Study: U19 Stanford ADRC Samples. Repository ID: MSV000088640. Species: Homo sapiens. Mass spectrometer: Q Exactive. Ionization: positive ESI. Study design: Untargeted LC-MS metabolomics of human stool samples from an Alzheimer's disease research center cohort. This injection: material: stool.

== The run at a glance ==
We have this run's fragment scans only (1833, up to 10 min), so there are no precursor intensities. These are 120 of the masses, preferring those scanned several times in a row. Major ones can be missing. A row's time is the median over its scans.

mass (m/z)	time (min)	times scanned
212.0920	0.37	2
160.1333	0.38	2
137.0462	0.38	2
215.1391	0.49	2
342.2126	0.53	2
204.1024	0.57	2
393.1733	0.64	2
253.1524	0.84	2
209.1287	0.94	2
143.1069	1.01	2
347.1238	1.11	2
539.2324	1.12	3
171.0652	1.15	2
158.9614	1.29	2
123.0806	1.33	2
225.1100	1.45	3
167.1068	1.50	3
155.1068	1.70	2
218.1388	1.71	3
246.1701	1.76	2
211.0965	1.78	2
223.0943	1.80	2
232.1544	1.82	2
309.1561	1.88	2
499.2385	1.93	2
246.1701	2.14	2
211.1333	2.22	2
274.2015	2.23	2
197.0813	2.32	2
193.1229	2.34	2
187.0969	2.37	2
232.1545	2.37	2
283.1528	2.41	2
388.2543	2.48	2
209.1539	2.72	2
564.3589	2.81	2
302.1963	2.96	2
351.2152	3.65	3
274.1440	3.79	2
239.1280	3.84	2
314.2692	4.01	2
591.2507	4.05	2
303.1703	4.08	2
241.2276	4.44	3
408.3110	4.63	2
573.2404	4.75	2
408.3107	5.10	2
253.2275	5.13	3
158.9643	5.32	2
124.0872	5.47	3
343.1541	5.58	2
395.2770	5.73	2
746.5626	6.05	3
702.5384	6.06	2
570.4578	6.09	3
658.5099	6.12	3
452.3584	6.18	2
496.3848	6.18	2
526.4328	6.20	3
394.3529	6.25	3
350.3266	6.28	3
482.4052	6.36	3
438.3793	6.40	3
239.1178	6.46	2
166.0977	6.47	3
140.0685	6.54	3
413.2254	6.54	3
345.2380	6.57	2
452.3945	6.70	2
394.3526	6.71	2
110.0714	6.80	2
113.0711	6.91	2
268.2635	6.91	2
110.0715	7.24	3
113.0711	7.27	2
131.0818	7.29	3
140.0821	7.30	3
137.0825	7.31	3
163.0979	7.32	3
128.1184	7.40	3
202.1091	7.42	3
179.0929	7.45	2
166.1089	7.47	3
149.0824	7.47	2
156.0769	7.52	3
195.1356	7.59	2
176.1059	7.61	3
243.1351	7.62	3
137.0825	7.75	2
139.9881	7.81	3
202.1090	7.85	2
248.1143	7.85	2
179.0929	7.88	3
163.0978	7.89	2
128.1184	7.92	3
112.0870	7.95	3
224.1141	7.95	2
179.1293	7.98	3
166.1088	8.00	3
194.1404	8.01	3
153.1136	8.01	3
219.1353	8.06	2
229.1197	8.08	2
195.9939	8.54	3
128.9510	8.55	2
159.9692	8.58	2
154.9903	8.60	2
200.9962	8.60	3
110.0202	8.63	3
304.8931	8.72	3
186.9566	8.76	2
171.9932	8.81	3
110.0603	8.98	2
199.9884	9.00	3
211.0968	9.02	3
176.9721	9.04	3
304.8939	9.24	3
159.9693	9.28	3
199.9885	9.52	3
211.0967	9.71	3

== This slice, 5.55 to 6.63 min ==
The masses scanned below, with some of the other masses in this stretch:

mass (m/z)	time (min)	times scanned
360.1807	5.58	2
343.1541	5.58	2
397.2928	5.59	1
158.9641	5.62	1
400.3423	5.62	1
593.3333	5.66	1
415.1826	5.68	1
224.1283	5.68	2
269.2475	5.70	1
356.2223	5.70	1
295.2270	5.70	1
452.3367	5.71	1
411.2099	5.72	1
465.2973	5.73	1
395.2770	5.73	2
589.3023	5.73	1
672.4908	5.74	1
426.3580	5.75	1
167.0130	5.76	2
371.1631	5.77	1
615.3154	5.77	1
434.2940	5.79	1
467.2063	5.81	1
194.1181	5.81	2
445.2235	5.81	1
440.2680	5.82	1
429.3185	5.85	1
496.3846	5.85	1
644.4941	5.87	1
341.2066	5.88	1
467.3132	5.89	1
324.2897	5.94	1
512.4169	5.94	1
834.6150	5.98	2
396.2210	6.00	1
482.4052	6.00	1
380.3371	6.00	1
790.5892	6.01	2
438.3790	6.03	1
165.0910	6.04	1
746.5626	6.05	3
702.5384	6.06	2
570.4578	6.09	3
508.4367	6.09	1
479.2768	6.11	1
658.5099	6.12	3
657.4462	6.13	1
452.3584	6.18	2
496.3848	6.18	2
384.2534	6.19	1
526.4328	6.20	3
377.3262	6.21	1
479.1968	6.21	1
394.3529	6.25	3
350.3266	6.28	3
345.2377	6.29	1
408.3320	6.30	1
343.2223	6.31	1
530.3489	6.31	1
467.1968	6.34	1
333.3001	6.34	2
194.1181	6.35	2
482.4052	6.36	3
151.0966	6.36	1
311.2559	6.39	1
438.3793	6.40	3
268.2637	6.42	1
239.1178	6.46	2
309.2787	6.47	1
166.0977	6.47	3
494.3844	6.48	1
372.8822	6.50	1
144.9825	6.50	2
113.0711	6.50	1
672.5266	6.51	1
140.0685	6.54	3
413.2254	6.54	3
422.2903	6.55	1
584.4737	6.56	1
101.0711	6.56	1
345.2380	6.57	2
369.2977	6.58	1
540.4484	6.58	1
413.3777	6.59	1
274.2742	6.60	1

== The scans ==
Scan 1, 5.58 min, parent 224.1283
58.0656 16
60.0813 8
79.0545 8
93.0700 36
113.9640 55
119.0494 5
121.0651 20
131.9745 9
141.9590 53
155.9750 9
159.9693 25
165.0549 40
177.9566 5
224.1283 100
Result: Ion formula C12H18NO3+; adduct and structure open.

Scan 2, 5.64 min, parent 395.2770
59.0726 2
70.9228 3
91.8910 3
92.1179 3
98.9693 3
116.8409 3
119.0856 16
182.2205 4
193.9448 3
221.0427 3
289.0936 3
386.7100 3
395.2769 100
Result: Best ion formula, uncertain: C21H40NaO5+. This ion alone may not settle the call.

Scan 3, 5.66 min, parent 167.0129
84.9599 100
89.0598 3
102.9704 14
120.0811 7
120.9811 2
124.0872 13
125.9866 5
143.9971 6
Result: Likely inorganic or metal-containing ion. Estimated probability 0.80.

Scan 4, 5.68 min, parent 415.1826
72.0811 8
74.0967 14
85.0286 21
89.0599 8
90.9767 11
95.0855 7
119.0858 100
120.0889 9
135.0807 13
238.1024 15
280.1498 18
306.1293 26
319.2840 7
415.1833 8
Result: By mass alone: 135.0807 C9H11O+, 119.0858 C9H11+, 95.0855 C7H11+, 89.0599 C4H9O2+, 85.0286 C4H5O2+, 74.0967 C4H12N+, 72.0811 C4H10N+. Candidate ion formulas, none certain: C17H27N4O8+ 0.14. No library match.

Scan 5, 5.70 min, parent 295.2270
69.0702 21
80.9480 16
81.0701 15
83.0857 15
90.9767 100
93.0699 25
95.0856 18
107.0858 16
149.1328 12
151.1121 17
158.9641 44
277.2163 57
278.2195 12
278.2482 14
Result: C18H31O3+; most likely C18H30O3 as [M+H]+. No structure assigned. Estimated probability 0.82.
Fragment ions: 69.0702 C5H9+ | 81.0701 C6H9+ | 83.0857 C6H11+ | 93.0699 C7H9+ | 95.0856 C7H11+ | 107.0858 C8H11+ | 149.1328 C11H17+ | 151.1121 C10H15O+ | 277.2163 C18H29O2+ (H2O lost)

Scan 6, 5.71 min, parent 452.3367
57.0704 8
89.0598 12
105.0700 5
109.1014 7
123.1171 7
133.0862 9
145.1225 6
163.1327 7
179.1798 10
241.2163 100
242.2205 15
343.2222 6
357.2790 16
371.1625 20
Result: C26H46NO5+; most likely C26H42O5 as [M+NH4]+. No structure assigned. This scan alone may not settle the call. Estimated probability 0.73.
Ranked candidates for C26H42O5 [M+NH4]+: CC(=O)OC1CCC2(C)C(CCC3C2CC(O)C2(C)C(C(C)CCC(=O)O)CCC32)C1 (18%) | CC(=O)OC1CCC2(C)C(C1)CC(O)C1C2CCC2(C)C(C(C)CCC(=O)O)CCC12 (9%) | CC(=O)OC1CC2CC(O)CCC2(C)C2CCC3(C)C(C(C)CCC(=O)O)CCC3C12 (9%) | CC(=O)OC1CC2C(CCC3CC(O)CCC32C)C2CCC(C(C)CCC(=O)O)C12C (5%) | other (59%)
Fragment ions: 57.0704 C4H9+ | 105.0700 C8H9+ | 109.1014 C8H13+ | 123.1171 C9H15+ | 145.1225 C8H17O2+ | 163.1327 C8H19O3+ | 179.1798 C13H23+ | 241.2163 C15H29O2+ | 357.2790 C24H37O2+

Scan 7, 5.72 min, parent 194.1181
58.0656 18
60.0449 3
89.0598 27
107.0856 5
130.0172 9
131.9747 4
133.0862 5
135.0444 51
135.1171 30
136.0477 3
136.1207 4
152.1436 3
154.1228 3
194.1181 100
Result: Best ion formula, uncertain: C11H16NO2+. Estimated probability 0.80.
Fragment ions: 58.0656 C3H8N+ | 60.0449 C2H6NO+ | 107.0856 C8H11+ (C3H5NO2 lost) | 135.0444 C8H7O2+ (C3H9N lost) | 135.1171 C10H15+ (CHNO2 lost) | 194.1181 C11H16NO2+ precursor

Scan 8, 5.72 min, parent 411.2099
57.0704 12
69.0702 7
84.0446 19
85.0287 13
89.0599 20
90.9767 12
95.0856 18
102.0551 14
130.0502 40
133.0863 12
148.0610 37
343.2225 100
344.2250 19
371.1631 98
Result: By mass alone: 148.0610 C5H10NO4+, 133.0863 C6H13O3+, 130.0502 C5H8NO3+, 102.0551 C4H8NO2+, 95.0856 C7H11+, 89.0599 C4H9O2+, 85.0287 C4H5O2+, 84.0446 C4H6NO+, 69.0702 C5H9+, 57.0704 C4H9+. No formula scored well. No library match.

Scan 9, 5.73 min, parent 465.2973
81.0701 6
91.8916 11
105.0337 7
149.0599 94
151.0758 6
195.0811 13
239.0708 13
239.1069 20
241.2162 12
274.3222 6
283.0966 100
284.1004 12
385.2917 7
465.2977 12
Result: Best ion formula, uncertain: C28H42NaO4+. Estimated probability 0.87. Likely class: Prenol lipids. This ion alone may not settle the call.
Fragment ions: 81.0701 C6H9+ | 105.0337 C7H5O+ | 149.0599 C9H9O2+ | 151.0758 C9H11O2+ | 195.0811 C14H11O+ | 239.1069 C16H15O2+ | 241.2162 C15H29O2+ | 465.2977 C28H42NaO4+ precursor

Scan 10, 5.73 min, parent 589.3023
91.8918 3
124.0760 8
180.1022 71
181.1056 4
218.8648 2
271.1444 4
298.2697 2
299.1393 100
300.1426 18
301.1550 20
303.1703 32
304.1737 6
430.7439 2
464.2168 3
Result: [M+H]+ of C33H40N4O6; a weak lead is C=CC1=C(C)C(Cc2[nH]c(Cc3[nH]c(C=C4NC(=O)C(C)=C4CC)c(C)c3CCC(=O)O)c(CCC(=O)O)c2C)NC1=O or something close to it. Estimated probability 0.51. Likely class: Tetrapyrroles and derivatives.
Fragment ions: 124.0760 C7H10NO+ | 180.1022 C10H14NO2+ | 271.1444 C16H19N2O2+ | 299.1393 C17H19N2O3+ | 301.1550 C17H21N2O3+ | 303.1703 C17H23N2O3+

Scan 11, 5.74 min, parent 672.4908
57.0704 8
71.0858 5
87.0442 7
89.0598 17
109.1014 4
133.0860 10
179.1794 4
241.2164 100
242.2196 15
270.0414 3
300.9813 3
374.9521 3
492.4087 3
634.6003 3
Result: By mass alone: 133.0860 C6H13O3+, 89.0598 C4H9O2+, 87.0442 C4H7O2+, 57.0704 C4H9+. No formula scored well. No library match.

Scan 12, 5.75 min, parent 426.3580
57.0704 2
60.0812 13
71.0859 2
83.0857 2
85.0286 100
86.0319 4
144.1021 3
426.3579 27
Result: Ion formula C25H48NO4+; adduct and structure open. Estimated probability 1.00.
Fragment ions: 60.0812 C3H10N+ | 85.0286 C4H5O2+ | 426.3579 C25H48NO4+ precursor

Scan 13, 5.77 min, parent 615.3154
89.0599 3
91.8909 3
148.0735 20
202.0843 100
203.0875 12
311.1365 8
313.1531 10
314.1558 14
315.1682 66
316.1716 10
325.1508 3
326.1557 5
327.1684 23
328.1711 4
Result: C33H44N4NaO6+; most likely C33H44N4O6 as [M+Na]+. No structure assigned. Estimated probability 0.96.
Ranked candidates for C33H44N4O6 [M+Na]+: C=CC1=C(C)C(Cc2[nH]c(CC3=C(CCC(=O)O)C(C)C(=CC4NC(=O)C(C)C4CC)N3)c(CCC(=O)O)c2C)NC1=O (14%) | other (86%)
Fragment ions: 148.0735 C7H11NNaO+ | 202.0843 C10H13NNaO2+ | 313.1531 C16H22N2NaO3+ | 315.1682 C16H24N2NaO3+ | 327.1684 C17H24N2NaO3+

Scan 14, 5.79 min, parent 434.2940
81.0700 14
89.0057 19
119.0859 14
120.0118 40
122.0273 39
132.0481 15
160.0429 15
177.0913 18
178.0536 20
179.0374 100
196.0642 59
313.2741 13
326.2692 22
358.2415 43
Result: C22H44NO5S+; most likely C22H43NO5S as [M+H]+. No structure assigned. Estimated probability 0.95. Likely class: Carboxylic acids and derivatives.
Ranked candidates for C22H43NO5S [M+H]+: CCCCCCCCCCCCCCCC(=O)NC(CSCC(O)CO)C(=O)O (50%) | CCCCCCCCCCCCCCCC(=O)NC(CSC(CO)CO)C(=O)O (9%) | other (41%)
Fragment ions: 81.0700 C6H9+ | 89.0057 C3H5OS+ | 119.0859 C9H11+ | 120.0118 C3H6NO2S+ | 122.0273 C3H8NO2S+ | 132.0481 C5H10NOS+ | 160.0429 C6H10NO2S+ | 177.0913 C11H13O2+ | 178.0536 C6H12NO3S+ | 179.0374 C6H11O4S+ | 196.0642 C6H14NO4S+ | 313.2741 C19H37O3+ | 326.2692 C19H36NO3+ | 358.2415 C19H36NO3S+ (C3H8O2 lost)

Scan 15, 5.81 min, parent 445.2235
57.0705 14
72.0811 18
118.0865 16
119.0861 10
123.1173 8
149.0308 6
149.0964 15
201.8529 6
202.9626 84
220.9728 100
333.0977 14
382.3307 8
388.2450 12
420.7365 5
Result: Likely Docusate, CCCCC(CC)COC(=O)CC(C(=O)OCC(CC)CCCC)S(=O)(=O)O (C20H38O7S, [M+Na]+). Estimated probability 0.85. Likely class: Fatty Acyls.
Ranked candidates for C20H38O7S [M+Na]+: Docusate, CCCCC(CC)COC(=O)CC(C(=O)OCC(CC)CCCC)S(=O)(=O)O (85%) | other (15%)
Fragment ions: 57.0705 C4H9+ (*CCCC) | 119.0861 C9H11+ | 123.1173 C9H15+ | 149.0964 C10H13O+ | 202.9626 C4H4NaO6S+ | 220.9728 C4H6NaO7S+ | 333.0977 C12H22NaO7S+

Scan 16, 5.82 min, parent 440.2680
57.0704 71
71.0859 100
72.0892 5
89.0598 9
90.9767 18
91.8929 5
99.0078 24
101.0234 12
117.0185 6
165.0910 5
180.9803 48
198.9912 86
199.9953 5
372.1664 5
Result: Elutes with scan 15, and the two masses fit one molecule, C20H38O7S, as [M+Na]+ there and [M+NH4]+ here. Docusate, C20H38O7S, [M+NH4]+, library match (level 2). SMILES C(C)C(CCCC)COC(=O)C(CC(=O)OCC(CC)CCCC)S(=O)(=O)O. Belongs to Fatty Acyls.
Fragment ions: 57.0704 C4H9+ (*CCCC) | 71.0859 C5H11+ | 99.0078 C4H3O3+ | 101.0234 C4H5O3+ | 117.0185 C4H5O4+ | 180.9803 C4H5O6S+ | 198.9912 C4H7O7S+

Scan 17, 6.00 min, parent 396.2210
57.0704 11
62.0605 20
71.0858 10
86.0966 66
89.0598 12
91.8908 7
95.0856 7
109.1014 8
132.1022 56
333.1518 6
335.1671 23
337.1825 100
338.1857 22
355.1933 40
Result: Candidate ion formulas, none certain: C21H34NO4S+ 0.89. If right, neutral C21H33NO4S, [M+H]+. Under C21H34NO4S+: fragments: 355.1933 C19H31O4S+, 337.1825 C19H29O3S+, 335.1671 C19H27O3S+, 333.1518 C19H25O3S+, 132.1022 C6H14NO2+, 109.1014 C8H13+, 95.0856 C7H11+, 86.0966 C5H12N+, 71.0858 C5H11+, 62.0605 C2H8NO+, 57.0704 C4H9+. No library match.

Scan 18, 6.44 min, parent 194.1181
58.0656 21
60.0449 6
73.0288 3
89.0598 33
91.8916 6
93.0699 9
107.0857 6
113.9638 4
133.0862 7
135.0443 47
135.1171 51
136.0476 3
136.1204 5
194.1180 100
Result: Best ion formula, uncertain: C11H16NO2+. Estimated probability 0.80.
Fragment ions: 58.0656 C3H8N+ | 60.0449 C2H6NO+ | 73.0288 C3H5O2+ | 93.0699 C7H9+ | 107.0857 C8H11+ (C3H5NO2 lost) | 135.0443 C8H7O2+ (C3H9N lost) | 135.1171 C10H15+ (CHNO2 lost) | 194.1180 C11H16NO2+ precursor

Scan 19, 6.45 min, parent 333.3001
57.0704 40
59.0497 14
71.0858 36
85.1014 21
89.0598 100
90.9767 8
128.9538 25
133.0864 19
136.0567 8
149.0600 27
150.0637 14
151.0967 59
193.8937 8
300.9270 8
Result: [M+H]+ of C19H40O4; a weak lead is 2-[2-(2-tridecoxyethoxy)ethoxy]ethanol, CCCCCCCCCCCCCOCCOCCOCCO or something close to it. Estimated probability 0.61. Likely class: Organooxygen compounds.
Fragment ions: 57.0704 C4H9+ | 59.0497 C3H7O+ | 71.0858 C5H11+ | 85.1014 C6H13+ | 151.0967 C6H15O4+

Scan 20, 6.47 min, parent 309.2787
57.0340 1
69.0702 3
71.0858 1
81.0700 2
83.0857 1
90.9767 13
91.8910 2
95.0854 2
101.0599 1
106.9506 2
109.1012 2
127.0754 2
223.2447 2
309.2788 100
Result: Best ion formula, uncertain: C20H37O2+.

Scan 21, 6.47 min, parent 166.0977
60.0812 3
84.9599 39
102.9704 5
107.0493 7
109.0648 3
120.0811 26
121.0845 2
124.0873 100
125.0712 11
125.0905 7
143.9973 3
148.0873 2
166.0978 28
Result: C8H12N3O+; most likely C8H11N3O as [M+H]+. No structure assigned. Estimated probability 0.76.
Fragment ions: 107.0493 C7H7O+ (CH5N3 lost) | 124.0873 C6H10N3+ (C2H2O lost) | 125.0712 C6H9N2O+ (C2H3N lost) | 166.0978 C8H12N3O+ precursor

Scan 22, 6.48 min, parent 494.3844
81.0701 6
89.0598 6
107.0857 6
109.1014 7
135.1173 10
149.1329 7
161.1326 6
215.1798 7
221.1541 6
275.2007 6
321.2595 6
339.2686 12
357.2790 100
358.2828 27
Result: C29H52NO5+; most likely C29H48O5 as [M+NH4]+. No structure assigned. Much of the strong signal is not assigned to this ion.

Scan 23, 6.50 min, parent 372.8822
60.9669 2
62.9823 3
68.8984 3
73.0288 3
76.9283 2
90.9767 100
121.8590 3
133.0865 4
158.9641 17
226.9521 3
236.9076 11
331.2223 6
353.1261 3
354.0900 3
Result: Likely inorganic or metal-containing ion. Estimated probability 0.80.

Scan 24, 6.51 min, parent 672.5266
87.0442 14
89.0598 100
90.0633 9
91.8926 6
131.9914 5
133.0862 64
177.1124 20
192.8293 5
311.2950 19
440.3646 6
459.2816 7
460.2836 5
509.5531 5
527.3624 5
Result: C34H74NO11+; most likely C34H70O11 as [M+NH4]+. No structure assigned. Estimated probability 0.88. Likely class: Organooxygen compounds.
Ranked candidates for C34H70O11 [M+NH4]+: CCCCCCCCCCCCCCOCCOCCOCCOCCOCCOCCOCCOCCOCCOCCO (28%) | CCCCCCCCCCCCC(C)OCCOCCOCCOCCOCCOCCOCCOCCOCCOCCO (in silico) (5%) | other (67%)
Fragment ions: 87.0442 C4H7O2+ | 89.0598 C4H9O2+ | 133.0862 C6H13O3+ | 177.1124 C8H17O4+ | 311.2950 C20H39O2+ | 459.2816 C20H43O11+

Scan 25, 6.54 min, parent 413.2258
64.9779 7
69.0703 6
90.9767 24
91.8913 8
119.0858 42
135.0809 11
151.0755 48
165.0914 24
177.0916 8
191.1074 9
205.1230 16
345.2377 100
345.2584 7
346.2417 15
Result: By mass alone: 165.0914 C10H13O2+, 135.0809 C9H11O+, 119.0858 C9H11+, 69.0703 C5H9+. No formula scored well. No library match.

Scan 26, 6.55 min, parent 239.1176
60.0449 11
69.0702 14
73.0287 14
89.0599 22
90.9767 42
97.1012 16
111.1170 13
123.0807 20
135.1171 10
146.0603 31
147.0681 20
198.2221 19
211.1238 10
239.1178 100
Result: Best ion formula, uncertain: C15H15N2O+. This spectrum alone may not be enough to confirm it.

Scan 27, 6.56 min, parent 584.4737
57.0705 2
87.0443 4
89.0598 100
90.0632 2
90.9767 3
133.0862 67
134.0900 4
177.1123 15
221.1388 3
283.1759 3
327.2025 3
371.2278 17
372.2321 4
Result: [M+NH4]+ of C30H62O9; a weak lead is CCCCCCCCCCCCCCOCCOCCOCCOCCOCCOCCOCCOCCO or something close to it. Estimated probability 0.59. Likely class: Organooxygen compounds.
Fragment ions: 87.0443 C4H7O2+ | 89.0598 C4H9O2+ | 133.0862 C6H13O3+ | 177.1123 C8H17O4+ | 371.2278 C16H35O9+

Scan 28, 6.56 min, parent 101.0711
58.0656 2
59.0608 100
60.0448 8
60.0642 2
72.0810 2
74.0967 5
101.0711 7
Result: C4H9N2O+; most likely C4H8N2O as [M+H]+. No structure assigned. Estimated probability 0.78.
Ranked candidates for C4H8N2O [M+H]+: N-(1-aminoethenyl)acetamide, C=C(N)NC(C)=O (19%) | N-(methyliminomethyl)acetamide, CN=CNC(C)=O (7%) | other (74%)
Fragment ions: 59.0608 C2H7N2+ (C2H2O lost) | 60.0448 C2H6NO+ (C2H3N lost) | 101.0711 C4H9N2O+ precursor

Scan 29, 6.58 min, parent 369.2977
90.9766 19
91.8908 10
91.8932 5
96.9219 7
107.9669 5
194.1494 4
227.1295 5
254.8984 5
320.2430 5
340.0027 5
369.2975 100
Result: Best ion formula, uncertain: C20H42NaO4+. This ion alone may not settle the call.

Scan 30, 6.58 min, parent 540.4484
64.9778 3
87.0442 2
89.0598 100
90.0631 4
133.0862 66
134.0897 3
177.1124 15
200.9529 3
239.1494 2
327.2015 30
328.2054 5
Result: [M+NH4]+ of C28H58O8; a weak lead is CCCCCCCCCCCCCCOCCOCCOCCOCCOCCOCCOCCO or something close to it. Estimated probability 0.60.
Fragment ions: 327.2015 C14H31O8+

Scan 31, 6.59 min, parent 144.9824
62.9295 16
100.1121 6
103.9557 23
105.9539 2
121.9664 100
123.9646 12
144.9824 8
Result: Likely inorganic or metal-containing ion. Estimated probability 0.80.

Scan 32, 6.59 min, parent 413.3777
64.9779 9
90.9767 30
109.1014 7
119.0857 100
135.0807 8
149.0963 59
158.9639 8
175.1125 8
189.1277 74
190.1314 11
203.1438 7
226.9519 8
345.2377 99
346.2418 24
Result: Best ion formula, uncertain: C29H49O+. Estimated probability 0.80.
Fragment ions: 109.1014 C8H13+ | 119.0857 C9H11+ | 135.0807 C9H11O+ | 149.0963 C10H13O+ | 175.1125 C12H15O+ | 189.1277 C13H17O+ | 203.1438 C14H19O+

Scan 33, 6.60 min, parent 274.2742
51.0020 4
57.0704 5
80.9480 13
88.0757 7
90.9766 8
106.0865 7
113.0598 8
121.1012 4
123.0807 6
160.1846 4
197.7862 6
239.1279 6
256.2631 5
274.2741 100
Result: Ion formula C16H36NO2+; adduct and structure open.

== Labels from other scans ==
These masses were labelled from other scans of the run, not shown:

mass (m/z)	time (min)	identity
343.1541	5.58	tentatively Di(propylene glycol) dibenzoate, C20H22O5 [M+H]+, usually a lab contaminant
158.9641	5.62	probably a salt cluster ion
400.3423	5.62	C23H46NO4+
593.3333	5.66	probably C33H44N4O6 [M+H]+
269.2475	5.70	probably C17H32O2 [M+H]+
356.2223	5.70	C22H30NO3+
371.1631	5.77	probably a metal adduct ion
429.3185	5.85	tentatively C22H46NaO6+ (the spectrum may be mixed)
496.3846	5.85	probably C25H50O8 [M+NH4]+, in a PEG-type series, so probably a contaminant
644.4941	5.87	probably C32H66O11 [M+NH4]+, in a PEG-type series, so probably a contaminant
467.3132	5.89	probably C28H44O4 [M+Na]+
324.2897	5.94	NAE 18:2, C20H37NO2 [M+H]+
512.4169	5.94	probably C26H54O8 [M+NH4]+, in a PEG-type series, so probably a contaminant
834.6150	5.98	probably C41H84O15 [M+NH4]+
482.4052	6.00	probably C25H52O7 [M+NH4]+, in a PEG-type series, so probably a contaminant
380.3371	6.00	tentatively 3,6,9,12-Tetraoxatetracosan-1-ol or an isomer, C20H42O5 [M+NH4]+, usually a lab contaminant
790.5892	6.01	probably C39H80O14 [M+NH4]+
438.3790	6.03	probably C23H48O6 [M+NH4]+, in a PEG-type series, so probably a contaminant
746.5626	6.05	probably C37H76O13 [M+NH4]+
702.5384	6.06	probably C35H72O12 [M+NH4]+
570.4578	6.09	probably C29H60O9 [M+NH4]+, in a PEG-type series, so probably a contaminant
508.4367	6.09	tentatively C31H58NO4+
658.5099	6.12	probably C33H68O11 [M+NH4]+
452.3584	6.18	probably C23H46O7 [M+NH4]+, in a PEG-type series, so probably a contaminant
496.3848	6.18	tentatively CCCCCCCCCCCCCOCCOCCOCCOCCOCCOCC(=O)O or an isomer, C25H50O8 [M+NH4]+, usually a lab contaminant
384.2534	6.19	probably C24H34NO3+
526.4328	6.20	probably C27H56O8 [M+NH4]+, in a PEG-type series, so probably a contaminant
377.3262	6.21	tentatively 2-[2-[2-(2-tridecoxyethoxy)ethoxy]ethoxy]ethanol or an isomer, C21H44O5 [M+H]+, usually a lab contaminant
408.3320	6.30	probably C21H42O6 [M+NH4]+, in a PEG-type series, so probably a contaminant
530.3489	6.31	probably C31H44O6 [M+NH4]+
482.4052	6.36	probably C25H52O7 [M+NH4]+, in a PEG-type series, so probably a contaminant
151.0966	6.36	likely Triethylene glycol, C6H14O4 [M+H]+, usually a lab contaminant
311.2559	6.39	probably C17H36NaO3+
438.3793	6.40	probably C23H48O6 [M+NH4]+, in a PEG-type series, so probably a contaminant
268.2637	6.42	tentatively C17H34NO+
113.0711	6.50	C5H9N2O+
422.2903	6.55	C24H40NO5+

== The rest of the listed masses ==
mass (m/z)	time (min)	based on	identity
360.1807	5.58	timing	probably [M+NH4]+ of the molecule that gives 343.1541 (tentatively Di(propylene glycol) dibenzoate), usually a lab contaminant
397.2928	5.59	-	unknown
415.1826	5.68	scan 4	unknown
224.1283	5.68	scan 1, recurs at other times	probably C12H18NO3+ (perhaps background, or a peak's tail)
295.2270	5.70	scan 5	probably C18H30O3 [M+H]+
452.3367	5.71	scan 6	probably C26H42O5 [M+NH4]+
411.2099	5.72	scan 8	unknown
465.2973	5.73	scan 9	tentatively C28H42NaO4+
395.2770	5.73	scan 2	tentatively C21H40NaO5+
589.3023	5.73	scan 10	tentatively C=CC1=C(C)C(Cc2[nH]c(Cc3[nH]c(C=C4NC(=O)C(C)=C4CC)c(C)c3CCC(=O)O)c(CCC(=O)O)c2C)NC1=O or an isomer, C33H40N4O6 [M+H]+
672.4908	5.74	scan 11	unknown
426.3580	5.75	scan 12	C25H48NO4+
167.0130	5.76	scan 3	probably an inorganic or metal-containing ion
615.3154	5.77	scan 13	probably C33H44N4O6 [M+Na]+
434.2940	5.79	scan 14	probably C22H43NO5S [M+H]+
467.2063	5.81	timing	probably [M+2Na-H]+ of the molecule that gives 440.2680 (putatively Docusate), usually a lab contaminant
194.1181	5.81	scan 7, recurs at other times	tentatively C11H16NO2+ (perhaps background, or a peak's tail)
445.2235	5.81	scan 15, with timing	probably [M+Na]+ of the molecule that gives 440.2680 (putatively Docusate), usually a lab contaminant
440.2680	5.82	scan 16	putatively Docusate, C20H38O7S [M+NH4]+, usually a lab contaminant
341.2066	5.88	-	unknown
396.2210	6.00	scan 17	unknown
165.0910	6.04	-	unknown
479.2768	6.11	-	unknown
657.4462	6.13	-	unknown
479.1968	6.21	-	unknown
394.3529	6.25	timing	probably [M+NH4]+ of the molecule that gives 377.3262 (C21H44O5), usually a lab contaminant
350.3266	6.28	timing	probably [M+NH4]+ of the molecule that gives 333.3001 (tentatively 2-[2-(2-tridecoxyethoxy)ethoxy]ethanol or an isomer), usually a lab contaminant
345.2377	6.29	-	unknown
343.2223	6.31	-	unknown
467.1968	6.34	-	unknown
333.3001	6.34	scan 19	tentatively 2-[2-(2-tridecoxyethoxy)ethoxy]ethanol or an isomer, C19H40O4 [M+H]+, usually a lab contaminant
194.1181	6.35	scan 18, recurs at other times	tentatively C11H16NO2+ (perhaps background, or a peak's tail)
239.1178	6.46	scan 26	tentatively C15H15N2O+
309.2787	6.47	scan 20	tentatively C20H37O2+
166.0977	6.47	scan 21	probably C8H11N3O [M+H]+
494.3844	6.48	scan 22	probably C29H48O5 [M+NH4]+ (the spectrum may be mixed)
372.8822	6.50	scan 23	probably an inorganic or metal-containing ion
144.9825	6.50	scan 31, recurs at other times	probably an inorganic or metal-containing ion (perhaps background, or a peak's tail)
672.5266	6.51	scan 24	probably C34H70O11 [M+NH4]+
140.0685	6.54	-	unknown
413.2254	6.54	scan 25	unknown
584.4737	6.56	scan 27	tentatively CCCCCCCCCCCCCCOCCOCCOCCOCCOCCOCCOCCOCCO or an isomer, C30H62O9 [M+NH4]+, usually a lab contaminant
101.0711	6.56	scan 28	probably C4H8N2O [M+H]+
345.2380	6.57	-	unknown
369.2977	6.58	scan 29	tentatively C20H42NaO4+
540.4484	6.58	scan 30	tentatively CCCCCCCCCCCCCCOCCOCCOCCOCCOCCOCCOCCO or an isomer, C28H58O8 [M+NH4]+, usually a lab contaminant
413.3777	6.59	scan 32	tentatively C29H49O+
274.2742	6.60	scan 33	probably C16H36NO2+

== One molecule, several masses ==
- At 5.58 min, 2 masses probably come from one molecule, tentatively Di(propylene glycol) dibenzoate (C20H22O5), usually a lab contaminant: 343.1541 [M+H]+ and 360.1807 [M+NH4]+.
- At 5.82 min, 3 masses probably come from one molecule, putatively Docusate (C20H38O7S), usually a lab contaminant: 440.2680 [M+NH4]+, 445.2235 [M+Na]+ and 467.2063 [M+2Na-H]+.
- At 6.21 min, 2 masses probably come from one molecule, tentatively 2-[2-[2-(2-tridecoxyethoxy)ethoxy]ethoxy]ethanol or an isomer (C21H44O5), usually a lab contaminant: 377.3262 [M+H]+ and 394.3529 [M+NH4]+.
- At 6.34 min, 2 masses probably come from one molecule, tentatively 2-[2-(2-tridecoxyethoxy)ethoxy]ethanol or an isomer (C19H40O4), usually a lab contaminant: 333.3001 [M+H]+ and 350.3266 [M+NH4]+.